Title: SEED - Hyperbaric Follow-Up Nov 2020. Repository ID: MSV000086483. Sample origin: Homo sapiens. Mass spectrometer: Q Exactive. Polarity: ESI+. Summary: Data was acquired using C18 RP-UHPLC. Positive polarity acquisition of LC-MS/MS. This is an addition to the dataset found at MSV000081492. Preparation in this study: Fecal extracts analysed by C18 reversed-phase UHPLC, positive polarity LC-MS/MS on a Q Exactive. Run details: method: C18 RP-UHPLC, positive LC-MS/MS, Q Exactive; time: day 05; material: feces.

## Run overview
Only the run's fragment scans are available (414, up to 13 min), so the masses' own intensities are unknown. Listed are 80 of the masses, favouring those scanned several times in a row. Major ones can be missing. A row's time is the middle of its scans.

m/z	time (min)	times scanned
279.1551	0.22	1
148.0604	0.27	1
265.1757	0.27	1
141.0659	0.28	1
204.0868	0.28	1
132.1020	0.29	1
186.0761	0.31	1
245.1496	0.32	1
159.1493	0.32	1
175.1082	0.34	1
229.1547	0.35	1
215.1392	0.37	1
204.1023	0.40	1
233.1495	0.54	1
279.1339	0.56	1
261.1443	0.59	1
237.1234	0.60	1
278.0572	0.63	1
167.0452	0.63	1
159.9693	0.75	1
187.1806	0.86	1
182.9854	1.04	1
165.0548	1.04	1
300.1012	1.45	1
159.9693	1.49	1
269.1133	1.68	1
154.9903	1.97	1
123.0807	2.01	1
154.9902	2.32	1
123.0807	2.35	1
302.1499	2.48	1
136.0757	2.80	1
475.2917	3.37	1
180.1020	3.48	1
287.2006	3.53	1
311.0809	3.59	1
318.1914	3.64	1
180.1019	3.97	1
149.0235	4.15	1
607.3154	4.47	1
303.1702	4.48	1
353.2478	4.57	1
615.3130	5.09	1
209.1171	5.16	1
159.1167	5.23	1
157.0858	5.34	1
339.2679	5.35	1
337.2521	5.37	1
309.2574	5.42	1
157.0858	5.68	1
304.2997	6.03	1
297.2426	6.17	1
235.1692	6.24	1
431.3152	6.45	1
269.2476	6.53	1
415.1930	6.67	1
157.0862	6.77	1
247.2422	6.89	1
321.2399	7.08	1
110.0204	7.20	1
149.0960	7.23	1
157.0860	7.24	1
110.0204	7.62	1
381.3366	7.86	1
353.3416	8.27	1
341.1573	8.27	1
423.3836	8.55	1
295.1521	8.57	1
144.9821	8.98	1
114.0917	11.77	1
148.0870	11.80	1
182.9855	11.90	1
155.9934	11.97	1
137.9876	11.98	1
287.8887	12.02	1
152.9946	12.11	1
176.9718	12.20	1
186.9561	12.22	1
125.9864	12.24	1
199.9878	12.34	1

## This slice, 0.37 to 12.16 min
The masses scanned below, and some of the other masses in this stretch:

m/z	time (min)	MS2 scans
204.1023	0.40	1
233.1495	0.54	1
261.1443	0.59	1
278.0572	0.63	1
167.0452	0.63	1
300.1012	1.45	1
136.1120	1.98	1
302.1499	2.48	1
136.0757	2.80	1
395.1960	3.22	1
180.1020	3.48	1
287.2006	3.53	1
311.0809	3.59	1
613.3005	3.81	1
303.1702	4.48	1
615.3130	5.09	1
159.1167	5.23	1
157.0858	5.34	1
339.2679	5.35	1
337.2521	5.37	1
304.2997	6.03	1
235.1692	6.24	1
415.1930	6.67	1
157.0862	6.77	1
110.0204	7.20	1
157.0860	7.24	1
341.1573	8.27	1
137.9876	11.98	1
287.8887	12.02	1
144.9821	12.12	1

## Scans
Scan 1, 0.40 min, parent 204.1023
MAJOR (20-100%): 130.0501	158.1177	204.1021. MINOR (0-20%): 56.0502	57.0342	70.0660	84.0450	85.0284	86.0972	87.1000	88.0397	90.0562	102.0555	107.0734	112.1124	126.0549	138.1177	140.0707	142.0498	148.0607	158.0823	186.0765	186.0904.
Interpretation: By mass alone: 126.0549 C6H8NO2+, 84.0450 C4H6NO+, 56.0502 C3H6N+. Possible markers: 84.0450 (glutamate or glutamine fragment). Formula: undetermined. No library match.

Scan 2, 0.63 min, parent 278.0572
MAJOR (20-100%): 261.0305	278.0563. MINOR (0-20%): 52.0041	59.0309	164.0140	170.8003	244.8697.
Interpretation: Ion C10H13N3NaO3S+, likely [M+Na]+ of C10H13N3O3S; structure open. Another ion of the same compound would help confirm this. Estimated probability 0.80.
Peaks: 278.0563 C10H13N3NaO3S+ (precursor) | 261.0305 C10H10N2NaO3S+ loss of NH3 | 164.0140 C6H7NNaOS+

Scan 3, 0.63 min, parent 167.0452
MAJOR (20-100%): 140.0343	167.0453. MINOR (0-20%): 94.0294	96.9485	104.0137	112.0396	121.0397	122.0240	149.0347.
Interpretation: [M+H]+ of C7H6N2O3, probably 6-carbamoylpyridine-2-carboxylic acid, NC(=O)c1cccc(C(=O)O)n1. Estimated probability 0.72. Class: Pyridines and derivatives.
Peaks: 167.0453 C7H7N2O3+ (precursor) | 140.0343 C6H6NO3+ loss of HCN | 122.0240 C6H4NO2+ loss of CH3NO
Structure candidates for C7H6N2O3 [M+H]+, most likely first: 6-carbamoylpyridine-2-carboxylic acid, NC(=O)c1cccc(C(=O)O)n1 72% | other 28%

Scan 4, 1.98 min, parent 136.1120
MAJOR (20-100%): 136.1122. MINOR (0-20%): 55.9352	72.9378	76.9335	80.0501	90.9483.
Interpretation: Composition C9H14N+; not identified further. May be an in-source fragment.

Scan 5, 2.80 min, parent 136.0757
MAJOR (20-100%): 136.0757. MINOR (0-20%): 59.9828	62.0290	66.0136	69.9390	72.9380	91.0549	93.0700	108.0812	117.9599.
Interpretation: Composition C8H10NO+; not identified further.

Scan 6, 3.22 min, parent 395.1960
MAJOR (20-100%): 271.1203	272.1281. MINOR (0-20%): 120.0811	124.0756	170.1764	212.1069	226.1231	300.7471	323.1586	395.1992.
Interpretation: Ion formula probably C23H27N2O4+. Estimated probability 0.81.
Peaks: 395.1992 C23H27N2O4+ (precursor) | 272.1281 C16H18NO3+ | 271.1203 C16H17NO3+• | 226.1231 C15H16NO+ | 124.0756 C7H10NO+ | 120.0811 C8H10N+

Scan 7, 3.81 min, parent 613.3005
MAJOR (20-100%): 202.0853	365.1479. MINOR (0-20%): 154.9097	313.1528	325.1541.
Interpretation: Ion formula probably C33H42N4NaO6+. Estimated probability 0.50.
Peaks: 365.1479 C19H22N2NaO4+ | 325.1541 C17H22N2NaO3+ | 313.1528 C16H22N2NaO3+ | 202.0853 C10H10N4O+•

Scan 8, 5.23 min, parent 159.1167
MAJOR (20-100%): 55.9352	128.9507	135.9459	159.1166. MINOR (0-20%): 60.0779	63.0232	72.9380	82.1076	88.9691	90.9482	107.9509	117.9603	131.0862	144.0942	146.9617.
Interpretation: Composition C12H15+; not identified further. May be an in-source fragment.

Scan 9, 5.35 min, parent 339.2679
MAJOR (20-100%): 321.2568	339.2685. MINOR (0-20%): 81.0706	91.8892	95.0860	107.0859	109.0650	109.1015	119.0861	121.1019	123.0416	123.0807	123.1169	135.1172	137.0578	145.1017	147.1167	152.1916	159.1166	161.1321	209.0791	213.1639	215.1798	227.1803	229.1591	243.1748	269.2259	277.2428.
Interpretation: Ion formula probably C24H35O+. Estimated probability 0.73.
Peaks: 339.2685 C24H35O+ (precursor) | 243.1748 C17H23O+ loss of C7H12 | 229.1591 C16H21O+ | 227.1803 C17H23+ | 215.1798 C16H23+ | 213.1639 C16H21+ | 161.1321 C12H17+ | 159.1166 C12H15+ | 147.1167 C11H15+ | 145.1017 C11H13+ | 135.1172 C10H15+ | 123.1169 C9H15+ | 123.0807 C8H11O+ | 121.1019 C9H13+ | 119.0861 C9H11+ | 109.1015 C8H13+ | 109.0650 C7H9O+ | 107.0859 C8H11+ | 95.0860 C7H11+ | 81.0706 C6H9+
Structure candidates for C24H34O [M+H]+, most likely first: CC12CCC3C(CCC4CC(=C5C=CC=C5)CCC43C)C1CCC2O 21% | CC(=O)C1CCC2C3CCC4CC(=C5C=C5)CCC4(C)C3CCC12C 5% | other 74%

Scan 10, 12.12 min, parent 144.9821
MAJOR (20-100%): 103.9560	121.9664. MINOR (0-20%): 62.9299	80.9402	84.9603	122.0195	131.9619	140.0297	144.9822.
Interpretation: Likely inorganic or metal-containing ion. Estimated probability 0.80.

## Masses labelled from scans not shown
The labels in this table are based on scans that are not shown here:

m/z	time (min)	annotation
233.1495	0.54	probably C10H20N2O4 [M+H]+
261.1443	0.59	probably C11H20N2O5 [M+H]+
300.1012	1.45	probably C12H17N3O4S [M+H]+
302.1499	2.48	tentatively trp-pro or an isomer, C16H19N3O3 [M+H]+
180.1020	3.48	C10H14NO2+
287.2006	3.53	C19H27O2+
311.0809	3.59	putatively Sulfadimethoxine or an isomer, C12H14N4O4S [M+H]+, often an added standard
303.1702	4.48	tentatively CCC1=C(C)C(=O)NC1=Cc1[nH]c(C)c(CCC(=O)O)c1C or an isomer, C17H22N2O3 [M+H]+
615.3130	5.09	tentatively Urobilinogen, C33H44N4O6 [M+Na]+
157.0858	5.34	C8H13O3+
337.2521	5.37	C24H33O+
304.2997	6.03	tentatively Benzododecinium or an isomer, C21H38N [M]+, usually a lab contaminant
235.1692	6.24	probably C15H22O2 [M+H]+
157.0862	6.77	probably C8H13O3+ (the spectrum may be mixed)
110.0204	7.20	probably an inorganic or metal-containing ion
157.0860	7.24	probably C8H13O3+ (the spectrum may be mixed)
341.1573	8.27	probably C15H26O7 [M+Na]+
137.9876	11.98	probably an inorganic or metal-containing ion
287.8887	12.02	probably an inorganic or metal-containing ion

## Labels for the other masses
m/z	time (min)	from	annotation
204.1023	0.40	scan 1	unknown
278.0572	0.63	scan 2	probably C10H13N3O3S [M+Na]+
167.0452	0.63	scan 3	likely 6-carbamoylpyridine-2-carboxylic acid, C7H6N2O3 [M+H]+
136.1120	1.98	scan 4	probably C9H14N+
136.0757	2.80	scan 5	probably C8H10NO+
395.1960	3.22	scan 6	tentatively C23H27N2O4+
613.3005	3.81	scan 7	tentatively C33H42N4NaO6+
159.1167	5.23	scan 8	probably C12H15+
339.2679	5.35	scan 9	tentatively C24H35O+
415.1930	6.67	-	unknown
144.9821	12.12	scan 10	probably an inorganic or metal-containing ion